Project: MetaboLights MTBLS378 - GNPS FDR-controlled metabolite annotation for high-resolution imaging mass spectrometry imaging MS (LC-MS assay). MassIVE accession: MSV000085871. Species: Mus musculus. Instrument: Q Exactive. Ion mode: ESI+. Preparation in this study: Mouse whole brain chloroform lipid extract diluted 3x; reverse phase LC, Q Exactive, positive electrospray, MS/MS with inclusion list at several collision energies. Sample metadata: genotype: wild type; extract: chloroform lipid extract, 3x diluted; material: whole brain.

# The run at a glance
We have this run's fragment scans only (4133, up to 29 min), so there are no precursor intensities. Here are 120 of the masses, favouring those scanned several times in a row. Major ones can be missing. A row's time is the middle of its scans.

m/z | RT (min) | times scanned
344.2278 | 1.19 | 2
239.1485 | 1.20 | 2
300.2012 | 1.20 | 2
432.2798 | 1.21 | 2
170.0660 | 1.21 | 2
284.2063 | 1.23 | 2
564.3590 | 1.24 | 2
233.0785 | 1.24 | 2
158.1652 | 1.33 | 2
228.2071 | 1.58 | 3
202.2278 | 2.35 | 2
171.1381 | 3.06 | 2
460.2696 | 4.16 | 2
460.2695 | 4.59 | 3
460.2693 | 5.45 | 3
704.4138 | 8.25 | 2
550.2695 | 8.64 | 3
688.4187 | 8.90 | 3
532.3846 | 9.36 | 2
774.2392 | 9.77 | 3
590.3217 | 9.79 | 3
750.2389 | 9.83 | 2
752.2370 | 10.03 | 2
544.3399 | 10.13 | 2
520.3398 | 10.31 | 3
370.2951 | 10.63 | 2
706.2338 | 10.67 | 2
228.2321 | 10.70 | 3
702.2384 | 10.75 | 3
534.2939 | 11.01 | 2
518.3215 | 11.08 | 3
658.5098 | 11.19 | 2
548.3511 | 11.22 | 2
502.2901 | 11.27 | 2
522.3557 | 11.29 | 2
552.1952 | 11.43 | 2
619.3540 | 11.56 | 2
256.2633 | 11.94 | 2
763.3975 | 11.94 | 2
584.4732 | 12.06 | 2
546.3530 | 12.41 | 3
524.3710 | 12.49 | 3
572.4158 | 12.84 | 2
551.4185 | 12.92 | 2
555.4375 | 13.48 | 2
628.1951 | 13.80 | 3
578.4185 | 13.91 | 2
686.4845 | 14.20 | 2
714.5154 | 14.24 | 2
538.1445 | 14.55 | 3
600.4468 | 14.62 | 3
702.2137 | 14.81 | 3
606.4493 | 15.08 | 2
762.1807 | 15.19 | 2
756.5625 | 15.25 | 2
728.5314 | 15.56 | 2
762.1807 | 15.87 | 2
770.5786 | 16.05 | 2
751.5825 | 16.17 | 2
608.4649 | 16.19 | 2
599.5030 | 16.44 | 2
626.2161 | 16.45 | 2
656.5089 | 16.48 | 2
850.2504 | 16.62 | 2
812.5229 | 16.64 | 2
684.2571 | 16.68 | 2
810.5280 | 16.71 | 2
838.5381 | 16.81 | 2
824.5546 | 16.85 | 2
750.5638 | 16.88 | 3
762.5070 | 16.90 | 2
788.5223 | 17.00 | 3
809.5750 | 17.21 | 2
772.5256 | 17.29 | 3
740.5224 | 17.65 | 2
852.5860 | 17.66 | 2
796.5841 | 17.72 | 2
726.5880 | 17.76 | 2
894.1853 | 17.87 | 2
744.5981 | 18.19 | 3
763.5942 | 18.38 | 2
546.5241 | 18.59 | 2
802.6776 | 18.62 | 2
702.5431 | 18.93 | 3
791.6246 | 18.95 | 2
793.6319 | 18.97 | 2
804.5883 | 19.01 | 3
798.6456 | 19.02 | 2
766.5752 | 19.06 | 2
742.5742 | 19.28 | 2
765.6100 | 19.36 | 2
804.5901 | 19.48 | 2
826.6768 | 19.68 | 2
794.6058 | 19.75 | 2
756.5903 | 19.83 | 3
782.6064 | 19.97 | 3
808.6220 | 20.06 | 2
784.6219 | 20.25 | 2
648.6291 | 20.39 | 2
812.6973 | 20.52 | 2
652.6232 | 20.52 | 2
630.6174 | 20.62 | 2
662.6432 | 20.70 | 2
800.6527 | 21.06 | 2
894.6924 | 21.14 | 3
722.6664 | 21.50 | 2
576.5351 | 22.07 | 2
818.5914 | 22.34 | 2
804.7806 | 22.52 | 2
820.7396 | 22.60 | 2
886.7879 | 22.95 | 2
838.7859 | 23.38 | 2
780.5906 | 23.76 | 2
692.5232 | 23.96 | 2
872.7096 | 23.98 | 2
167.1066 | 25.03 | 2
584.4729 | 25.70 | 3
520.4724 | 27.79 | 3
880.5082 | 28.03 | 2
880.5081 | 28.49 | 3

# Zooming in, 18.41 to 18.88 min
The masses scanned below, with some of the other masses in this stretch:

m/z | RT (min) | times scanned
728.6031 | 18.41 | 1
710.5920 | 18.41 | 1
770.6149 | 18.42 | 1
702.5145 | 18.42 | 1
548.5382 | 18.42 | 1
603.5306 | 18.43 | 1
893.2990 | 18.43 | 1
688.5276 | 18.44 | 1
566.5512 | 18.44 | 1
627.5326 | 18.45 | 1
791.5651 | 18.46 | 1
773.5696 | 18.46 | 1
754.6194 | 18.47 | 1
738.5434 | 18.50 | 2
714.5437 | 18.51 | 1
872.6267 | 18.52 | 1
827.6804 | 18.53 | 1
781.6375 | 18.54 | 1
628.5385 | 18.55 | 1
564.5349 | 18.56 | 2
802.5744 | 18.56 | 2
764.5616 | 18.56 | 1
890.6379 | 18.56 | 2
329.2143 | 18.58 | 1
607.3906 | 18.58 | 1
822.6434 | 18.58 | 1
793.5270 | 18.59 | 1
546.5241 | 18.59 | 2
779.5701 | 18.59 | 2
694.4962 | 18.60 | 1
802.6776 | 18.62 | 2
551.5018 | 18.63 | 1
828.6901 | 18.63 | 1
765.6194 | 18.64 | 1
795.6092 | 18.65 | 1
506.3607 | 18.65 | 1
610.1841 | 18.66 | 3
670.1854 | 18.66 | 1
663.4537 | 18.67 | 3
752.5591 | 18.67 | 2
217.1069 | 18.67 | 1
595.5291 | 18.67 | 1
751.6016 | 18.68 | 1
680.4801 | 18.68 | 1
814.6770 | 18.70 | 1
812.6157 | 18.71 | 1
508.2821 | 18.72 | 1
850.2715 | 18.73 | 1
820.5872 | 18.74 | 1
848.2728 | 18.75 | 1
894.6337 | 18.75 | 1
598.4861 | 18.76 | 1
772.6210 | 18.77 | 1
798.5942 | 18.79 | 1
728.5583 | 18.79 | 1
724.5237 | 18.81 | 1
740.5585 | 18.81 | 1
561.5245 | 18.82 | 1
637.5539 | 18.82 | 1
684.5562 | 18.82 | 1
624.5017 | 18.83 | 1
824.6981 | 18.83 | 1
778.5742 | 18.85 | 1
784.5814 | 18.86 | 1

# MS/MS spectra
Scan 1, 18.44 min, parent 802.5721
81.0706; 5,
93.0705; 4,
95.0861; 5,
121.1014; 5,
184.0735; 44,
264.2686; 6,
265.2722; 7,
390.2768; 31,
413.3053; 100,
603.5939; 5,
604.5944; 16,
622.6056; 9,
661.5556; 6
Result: Ion formula probably C47H81NO7P+. A better scan would help confirm this. (p = 0.78).
Assigned peaks: 81.0706 C6H9+; 93.0705 C7H9+; 95.0861 C7H11+; 121.1014 C9H13+; 264.2686 C18H34N+; 390.2768 C20H41NO4P+; 413.3053 C27H41O3+; 661.5556 C45H73O3+

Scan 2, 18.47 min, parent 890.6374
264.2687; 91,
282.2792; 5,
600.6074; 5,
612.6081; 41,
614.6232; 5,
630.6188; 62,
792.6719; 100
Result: Likely the lipid SHexCer 42:2;O2 (C48H91NO11S, [M+H]+). (p = 0.74).
Assigned peaks: 264.2687 C18H34N+; 282.2792 C18H36NO+; 600.6074 C41H78NO+; 612.6081 C42H78NO+; 614.6232 C42H80NO+; 630.6188 C42H80NO2+; 792.6719 C48H90NO7+

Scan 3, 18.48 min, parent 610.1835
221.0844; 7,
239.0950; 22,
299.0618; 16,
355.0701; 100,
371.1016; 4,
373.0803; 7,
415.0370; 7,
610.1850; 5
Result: Likely siloxane background ion. (p = 0.95)

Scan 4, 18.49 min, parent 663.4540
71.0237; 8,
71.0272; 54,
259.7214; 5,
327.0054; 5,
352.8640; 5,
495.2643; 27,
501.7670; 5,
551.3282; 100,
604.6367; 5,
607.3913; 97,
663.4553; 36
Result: [M+H]+ of C42H63O4P, probably Tris(2,4-di-tert-butylphenyl)phosphate, CC(C)(C)c1ccc(OP(=O)(Oc2ccc(C(C)(C)C)cc2C(C)(C)C)Oc2ccc(C(C)(C)C)cc2C(C)(C)C)c(C(C)(C)C)c1. (p = 0.74).
Possible structures for C42H63O4P [M+H]+ (probability): 0.74 Tris(2,4-di-tert-butylphenyl)phosphate, CC(C)(C)c1ccc(OP(=O)(Oc2ccc(C(C)(C)C)cc2C(C)(C)C)Oc2ccc(C(C)(C)C)cc2C(C)(C)C)c(C(C)(C)C)c1; 0.26 not listed
Assigned peaks: 495.2643 C30H40O4P+; 551.3282 C34H48O4P+; 607.3913 C38H56O4P+; 663.4553 C42H64O4P+ precursor

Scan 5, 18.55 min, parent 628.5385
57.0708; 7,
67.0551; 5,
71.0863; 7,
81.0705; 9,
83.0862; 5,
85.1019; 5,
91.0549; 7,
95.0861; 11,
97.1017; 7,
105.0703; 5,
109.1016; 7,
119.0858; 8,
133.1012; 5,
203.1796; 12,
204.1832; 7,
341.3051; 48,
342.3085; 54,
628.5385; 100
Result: Low-mass fragments fit 133.1012 C10H13+, 119.0858 C9H11+, 109.1016 C8H13+, 105.0703 C8H9+, 97.1017 C7H13+, 95.0861 C7H11+, 91.0549 C7H7+, 85.1019 C6H13+, 83.0862 C6H11+, 81.0705 C6H9+. No formula scored well. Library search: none.

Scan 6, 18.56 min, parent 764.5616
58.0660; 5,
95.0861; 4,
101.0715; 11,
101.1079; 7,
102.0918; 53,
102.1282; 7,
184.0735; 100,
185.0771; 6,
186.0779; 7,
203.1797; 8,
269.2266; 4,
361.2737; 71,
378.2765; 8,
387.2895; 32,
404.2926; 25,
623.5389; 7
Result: Ion formula probably C44H79NO7P+. A better scan would help confirm this. (p = 0.84).
Assigned peaks: 58.0660 C3H8N+; 95.0861 C7H11+; 102.0918 C5H12NO+; 102.1282 C6H16N+; 203.1797 C15H23+; 269.2266 C20H29+; 361.2737 C23H37O3+; 378.2765 C19H41NO4P+; 387.2895 C25H39O3+; 404.2926 C21H43NO4P+

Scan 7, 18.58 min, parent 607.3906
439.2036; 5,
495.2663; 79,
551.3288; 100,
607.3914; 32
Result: Likely formula C38H55O4P ([M+H]+, ion C38H56O4P+). A better scan would help confirm this. (p = 0.90).
Possible structures for C38H55O4P [M+H]+ (probability): 0.13 CC(C)(C)c1ccc(OP(=O)(Oc2ccc(C(C)(C)C)cc2C(C)(C)C)Oc2ccc(C(C)(C)C)cc2C(C)(C)C)cc1 (in silico); 0.13 (2-tert-butylphenyl) bis(2,4-ditert-butylphenyl) phosphate, CC(C)(C)c1ccc(OP(=O)(Oc2ccccc2C(C)(C)C)Oc2ccc(C(C)(C)C)cc2C(C)(C)C)c(C(C)(C)C)c1; 0.74 not listed
Assigned peaks: 439.2036 C26H32O4P+; 495.2663 C30H40O4P+; 551.3288 C34H48O4P+; 607.3914 C38H56O4P+ precursor

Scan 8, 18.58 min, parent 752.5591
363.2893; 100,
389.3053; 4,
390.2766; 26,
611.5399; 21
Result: Likely formula C43H78NO7P ([M+H]+, ion C43H79NO7P+). (p = 0.93).
Assigned peaks: 363.2893 C23H39O3+; 389.3053 C25H41O3+; 390.2766 C20H41NO4P+; 611.5399 C41H71O3+

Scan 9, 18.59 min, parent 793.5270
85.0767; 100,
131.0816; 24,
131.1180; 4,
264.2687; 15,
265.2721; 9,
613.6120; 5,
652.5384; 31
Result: Low-mass fragments fit 131.0816 C5H11N2O2+, 85.0767 C4H9N2+. No formula scored well. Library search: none.

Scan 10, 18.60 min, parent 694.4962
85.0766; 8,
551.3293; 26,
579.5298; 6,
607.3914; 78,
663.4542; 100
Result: Losses from the precursor: CH5N to 663.4542. Low-mass fragments fit 85.0766 C4H9N2+. No formula scored well. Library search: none.

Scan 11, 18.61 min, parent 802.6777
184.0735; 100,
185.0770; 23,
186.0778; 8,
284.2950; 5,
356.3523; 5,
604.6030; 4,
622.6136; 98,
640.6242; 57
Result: Losses from the precursor: C6H10O5 to 640.6242, C6H12O6 to 622.6136. No formula scored well. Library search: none.

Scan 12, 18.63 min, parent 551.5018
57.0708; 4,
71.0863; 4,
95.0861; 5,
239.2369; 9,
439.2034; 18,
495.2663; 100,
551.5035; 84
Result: Ion formula probably C35H67O4+. A better scan would help confirm this. Some main peaks are unassigned, so the spectrum may be mixed.

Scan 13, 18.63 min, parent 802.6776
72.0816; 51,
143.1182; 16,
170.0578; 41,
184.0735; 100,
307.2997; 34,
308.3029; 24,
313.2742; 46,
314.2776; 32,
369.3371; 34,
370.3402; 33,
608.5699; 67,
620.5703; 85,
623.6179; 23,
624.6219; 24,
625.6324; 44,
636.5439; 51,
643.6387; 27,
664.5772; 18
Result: Low-mass fragments fit 143.1182 C7H15N2O+. No formula scored well. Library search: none.

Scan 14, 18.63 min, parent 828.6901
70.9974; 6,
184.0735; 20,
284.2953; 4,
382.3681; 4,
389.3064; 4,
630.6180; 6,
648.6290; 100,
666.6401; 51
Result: Lipid HexCer 42:1;O3 (C48H93NO9, [M+H]+); chains and positions are not fixed. (p = 0.91).
Assigned peaks: 284.2953 C18H38NO+; 382.3681 C24H48NO2+; 389.3064 C25H41O3+; 630.6180 C42H80NO2+; 648.6290 C42H82NO3+; 666.6401 C42H84NO4+

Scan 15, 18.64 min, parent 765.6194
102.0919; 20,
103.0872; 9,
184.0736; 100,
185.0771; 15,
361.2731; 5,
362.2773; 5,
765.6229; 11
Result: Low-mass fragments fit 103.0872 C4H11N2O+, 102.0919 C5H12NO+. No formula scored well. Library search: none.

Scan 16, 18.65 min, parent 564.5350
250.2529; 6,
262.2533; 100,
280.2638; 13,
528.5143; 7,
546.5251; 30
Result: A weak lead: Cer 36:2;O2, C36H69NO3, [M+H]+. (p = 0.65).
Assigned peaks: 250.2529 C17H32N+; 262.2533 C18H32N+; 280.2638 C18H34NO+; 528.5143 C36H66NO+; 546.5251 C36H68NO2+

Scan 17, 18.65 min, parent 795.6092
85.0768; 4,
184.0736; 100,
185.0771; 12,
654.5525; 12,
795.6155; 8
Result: Likely the lipid PC O-38:5 (C46H84NO7P, [M+H]+). The selected precursor is its M+1 isotope peak. (p = 0.90)

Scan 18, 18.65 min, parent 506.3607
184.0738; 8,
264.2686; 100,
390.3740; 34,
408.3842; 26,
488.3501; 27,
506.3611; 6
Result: Likely the lipid CerP 26:1;O2 (C26H52NO6P, [M+H]+). (p = 0.79).
Assigned peaks: 264.2686 C18H34N+; 408.3842 C26H50NO2+; 488.3501 C26H51NO5P+; 506.3611 C26H53NO6P+ precursor

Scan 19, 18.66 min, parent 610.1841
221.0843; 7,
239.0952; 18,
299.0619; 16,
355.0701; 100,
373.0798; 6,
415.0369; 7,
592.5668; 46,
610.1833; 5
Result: Likely siloxane background ion. (p = 0.95)

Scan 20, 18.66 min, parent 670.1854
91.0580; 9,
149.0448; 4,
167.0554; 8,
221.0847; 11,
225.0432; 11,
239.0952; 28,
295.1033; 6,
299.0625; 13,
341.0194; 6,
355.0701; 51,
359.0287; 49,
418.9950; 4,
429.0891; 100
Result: Likely siloxane background ion. (p = 0.95)

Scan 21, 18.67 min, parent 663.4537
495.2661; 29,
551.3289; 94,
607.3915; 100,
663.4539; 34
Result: [M+H]+ of C42H63O4P, probably Tris(2,4-di-tert-butylphenyl)phosphate, CC(C)(C)c1ccc(OP(=O)(Oc2ccc(C(C)(C)C)cc2C(C)(C)C)Oc2ccc(C(C)(C)C)cc2C(C)(C)C)c(C(C)(C)C)c1. (p = 0.78). Class: Organic phosphoric acids and derivatives.
Possible structures for C42H63O4P [M+H]+ (probability): 0.78 Tris(2,4-di-tert-butylphenyl)phosphate, CC(C)(C)c1ccc(OP(=O)(Oc2ccc(C(C)(C)C)cc2C(C)(C)C)Oc2ccc(C(C)(C)C)cc2C(C)(C)C)c(C(C)(C)C)c1; 0.22 not listed
Assigned peaks: 495.2661 C30H40O4P+; 551.3289 C34H48O4P+; 607.3915 C38H56O4P+; 663.4539 C42H64O4P+ precursor

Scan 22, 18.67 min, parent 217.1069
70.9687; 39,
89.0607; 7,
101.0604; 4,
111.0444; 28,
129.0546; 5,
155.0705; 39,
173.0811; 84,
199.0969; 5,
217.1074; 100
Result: Tentatively Lactone G (AA-DEG), O=C1CCCCC(=O)OCCOCCO1 (C10H16O5, [M+H]+). A better scan would help confirm this. (p = 0.57).
Possible structures for C10H16O5 [M+H]+ (probability): 0.57 Lactone G (AA-DEG), O=C1CCCCC(=O)OCCOCCO1; 0.43 not listed
Assigned peaks: 89.0607 C4H9O2+; 101.0604 C5H9O2+; 111.0444 C6H7O2+; 129.0546 C6H9O3+; 155.0705 C8H11O3+; 173.0811 C8H13O4+; 199.0969 C10H15O4+; 217.1074 C10H17O5+ precursor

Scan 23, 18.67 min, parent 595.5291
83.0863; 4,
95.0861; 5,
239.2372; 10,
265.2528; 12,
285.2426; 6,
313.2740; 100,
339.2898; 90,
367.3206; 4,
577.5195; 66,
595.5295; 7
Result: Ion formula probably C37H71O5+.
Assigned peaks: 83.0863 C6H11+; 95.0861 C7H11+; 239.2372 C16H31O+; 265.2528 C18H33O+; 285.2426 C17H33O3+; 313.2740 C19H37O3+; 339.2898 C21H39O3+; 367.3206 C23H43O3+; 577.5195 C37H69O4+; 595.5295 C37H71O5+ precursor

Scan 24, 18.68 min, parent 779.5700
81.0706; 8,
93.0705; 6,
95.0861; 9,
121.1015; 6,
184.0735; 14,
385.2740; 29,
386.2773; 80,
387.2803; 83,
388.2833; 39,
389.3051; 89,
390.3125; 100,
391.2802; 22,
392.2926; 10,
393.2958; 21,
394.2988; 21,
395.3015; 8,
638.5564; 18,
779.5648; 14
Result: Ion formula probably C44H80N2O7P+. (p = 0.77).
Assigned peaks: 81.0706 C6H9+; 93.0705 C7H9+; 95.0861 C7H11+; 121.1015 C9H13+; 385.2740 C25H37O3+; 389.3051 C25H41O3+; 390.3125 C21H45NO3P+; 392.2926 C20H43NO4P+; 779.5648 C44H80N2O7P+ precursor

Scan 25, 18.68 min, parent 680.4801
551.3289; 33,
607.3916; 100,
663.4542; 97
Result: Likely Tris(2,4-di-tert-butylphenyl)phosphate, CC(C)(C)c1ccc(OP(=O)(Oc2ccc(C(C)(C)C)cc2C(C)(C)C)Oc2ccc(C(C)(C)C)cc2C(C)(C)C)c(C(C)(C)C)c1 or a close isomer (C42H63O4P, [M+NH4]+). (p = 0.77). Class: Organic phosphoric acids and derivatives.
Possible structures for C42H63O4P [M+NH4]+ (probability): 0.40 Tris(2,4-di-tert-butylphenyl)phosphate, CC(C)(C)c1ccc(OP(=O)(Oc2ccc(C(C)(C)C)cc2C(C)(C)C)Oc2ccc(C(C)(C)C)cc2C(C)(C)C)c(C(C)(C)C)c1; 0.04 tris(3,5-ditert-butylphenyl) phosphate, CC(C)(C)c1cc(OP(=O)(Oc2cc(C(C)(C)C)cc(C(C)(C)C)c2)Oc2cc(C(C)(C)C)cc(C(C)(C)C)c2)cc(C(C)(C)C)c1; 0.56 not listed
Assigned peaks: 551.3289 C34H48O4P+; 607.3916 C38H56O4P+; 663.4542 C42H64O4P+

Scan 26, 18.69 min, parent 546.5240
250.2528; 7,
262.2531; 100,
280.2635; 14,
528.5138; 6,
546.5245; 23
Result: Appears at about the same time as scan 16, and together they fit one molecule, C36H69NO3, as [M+H]+ there and [M+H-H2O]+ here. So this ion is probably C36H68NO2+.
Assigned peaks: 250.2528 C17H32N+; 262.2531 C18H32N+; 280.2635 C18H34NO+; 528.5138 C36H66NO+; 546.5245 C36H68NO2+ precursor

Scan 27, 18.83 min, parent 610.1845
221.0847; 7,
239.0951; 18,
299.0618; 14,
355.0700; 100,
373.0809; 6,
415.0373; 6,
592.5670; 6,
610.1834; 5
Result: Likely siloxane background ion. (p = 0.95)

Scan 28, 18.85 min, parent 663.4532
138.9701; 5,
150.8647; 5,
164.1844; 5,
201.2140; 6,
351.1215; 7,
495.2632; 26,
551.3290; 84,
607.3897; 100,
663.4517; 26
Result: [M+H]+ of C42H63O4P, probably Tris(2,4-di-tert-butylphenyl)phosphate, CC(C)(C)c1ccc(OP(=O)(Oc2ccc(C(C)(C)C)cc2C(C)(C)C)Oc2ccc(C(C)(C)C)cc2C(C)(C)C)c(C(C)(C)C)c1. (p = 0.77).
Possible structures for C42H63O4P [M+H]+ (probability): 0.77 Tris(2,4-di-tert-butylphenyl)phosphate, CC(C)(C)c1ccc(OP(=O)(Oc2ccc(C(C)(C)C)cc2C(C)(C)C)Oc2ccc(C(C)(C)C)cc2C(C)(C)C)c(C(C)(C)C)c1; 0.23 not listed
Assigned peaks: 551.3290 C34H48O4P+; 607.3897 C38H56O4P+; 663.4517 C42H64O4P+ precursor

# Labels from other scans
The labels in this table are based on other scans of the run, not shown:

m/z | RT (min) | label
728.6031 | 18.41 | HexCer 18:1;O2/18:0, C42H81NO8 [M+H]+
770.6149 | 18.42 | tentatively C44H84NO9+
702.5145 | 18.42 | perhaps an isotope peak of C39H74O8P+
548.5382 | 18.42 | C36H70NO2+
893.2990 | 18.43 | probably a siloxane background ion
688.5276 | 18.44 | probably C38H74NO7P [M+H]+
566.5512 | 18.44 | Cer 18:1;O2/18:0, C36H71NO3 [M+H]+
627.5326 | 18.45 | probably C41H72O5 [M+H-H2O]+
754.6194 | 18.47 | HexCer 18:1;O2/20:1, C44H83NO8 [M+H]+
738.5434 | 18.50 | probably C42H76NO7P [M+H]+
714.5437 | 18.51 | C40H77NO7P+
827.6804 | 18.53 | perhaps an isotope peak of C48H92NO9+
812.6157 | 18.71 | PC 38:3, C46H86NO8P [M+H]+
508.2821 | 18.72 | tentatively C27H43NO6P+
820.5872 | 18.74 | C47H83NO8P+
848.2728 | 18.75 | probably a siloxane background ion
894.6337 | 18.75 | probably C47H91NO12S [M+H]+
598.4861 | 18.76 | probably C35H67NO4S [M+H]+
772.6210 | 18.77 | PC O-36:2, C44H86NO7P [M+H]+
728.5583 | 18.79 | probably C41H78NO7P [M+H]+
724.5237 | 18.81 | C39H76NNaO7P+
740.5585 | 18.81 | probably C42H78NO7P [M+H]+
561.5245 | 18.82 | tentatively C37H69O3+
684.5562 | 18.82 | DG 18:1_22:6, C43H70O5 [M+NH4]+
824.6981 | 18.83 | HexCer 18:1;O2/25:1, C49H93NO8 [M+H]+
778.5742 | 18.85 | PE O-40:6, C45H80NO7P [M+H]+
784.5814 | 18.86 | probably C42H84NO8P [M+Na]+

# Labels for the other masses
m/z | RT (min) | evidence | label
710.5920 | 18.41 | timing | probably [M+H-H2O]+ of the molecule that gives 728.6031 (HexCer 18:1;O2/18:0)
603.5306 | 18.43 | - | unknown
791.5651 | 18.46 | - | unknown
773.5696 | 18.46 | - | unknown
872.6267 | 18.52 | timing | probably [M+H-H2O]+ of the molecule that gives 890.6379 (likely SHexCer 42:2;O2)
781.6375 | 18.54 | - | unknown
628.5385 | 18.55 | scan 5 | unknown
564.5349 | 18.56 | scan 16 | tentatively Cer 36:2;O2, C36H69NO3 [M+H]+
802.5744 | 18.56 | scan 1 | tentatively C47H81NO7P+
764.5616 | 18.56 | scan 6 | tentatively C44H79NO7P+
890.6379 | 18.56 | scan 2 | likely SHexCer 42:2;O2, C48H91NO11S [M+H]+
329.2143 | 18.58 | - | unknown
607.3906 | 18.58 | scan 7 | probably C38H55O4P [M+H]+
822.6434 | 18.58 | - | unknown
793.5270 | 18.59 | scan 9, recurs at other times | unknown (perhaps background, or a peak's tail)
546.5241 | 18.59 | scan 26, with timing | probably [M+H-H2O]+ of the molecule that gives 564.5349 (tentatively Cer 36:2;O2)
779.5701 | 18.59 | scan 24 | tentatively C44H80N2O7P+
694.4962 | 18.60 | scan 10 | unknown
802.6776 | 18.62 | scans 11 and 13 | unknown
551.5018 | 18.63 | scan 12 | tentatively C35H67O4+ (the spectrum may be mixed)
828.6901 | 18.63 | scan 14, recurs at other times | HexCer 42:1;O3, C48H93NO9 [M+H]+ (perhaps background, or a peak's tail)
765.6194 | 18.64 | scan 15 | unknown
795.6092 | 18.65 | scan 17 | perhaps an isotope peak of C46H85NO7P+
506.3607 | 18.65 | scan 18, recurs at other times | likely CerP 26:1;O2, C26H52NO6P [M+H]+, often an added standard (perhaps background, or a peak's tail)
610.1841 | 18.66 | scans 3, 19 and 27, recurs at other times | probably a siloxane background ion (perhaps background, or a peak's tail)
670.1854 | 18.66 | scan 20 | probably a siloxane background ion
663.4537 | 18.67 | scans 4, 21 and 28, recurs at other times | likely Tris(2,4-di-tert-butylphenyl)phosphate, C42H63O4P [M+H]+, usually a lab contaminant (perhaps background, or a peak's tail)
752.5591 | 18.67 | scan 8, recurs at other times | probably C43H78NO7P [M+H]+ (perhaps background, or a peak's tail)
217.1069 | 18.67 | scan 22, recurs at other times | tentatively Lactone G (AA-DEG), C10H16O5 [M+H]+, usually a lab contaminant (perhaps background, or a peak's tail)
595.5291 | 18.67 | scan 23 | tentatively C37H71O5+
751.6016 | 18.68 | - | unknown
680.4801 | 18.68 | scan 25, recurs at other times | likely Tris(2,4-di-tert-butylphenyl)phosphate or an isomer, C42H63O4P [M+NH4]+, usually a lab contaminant (perhaps background, or a peak's tail)
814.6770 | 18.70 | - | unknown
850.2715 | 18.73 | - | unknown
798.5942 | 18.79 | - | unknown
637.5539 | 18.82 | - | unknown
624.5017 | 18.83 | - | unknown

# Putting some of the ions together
- At 18.41 min, 2 masses probably come from one molecule, HexCer 18:1;O2/18:0 (C42H81NO8): 728.6031 [M+H]+ and 710.5920 [M+H-H2O]+.
- At 18.56 min, 2 masses probably come from one molecule, tentatively Cer 36:2;O2 (C36H69NO3): 564.5349 [M+H]+ and 546.5241 [M+H-H2O]+.
- At 18.56 min, 2 masses probably come from one molecule, likely SHexCer 42:2;O2 (C48H91NO11S): 890.6379 [M+H]+ and 872.6267 [M+H-H2O]+.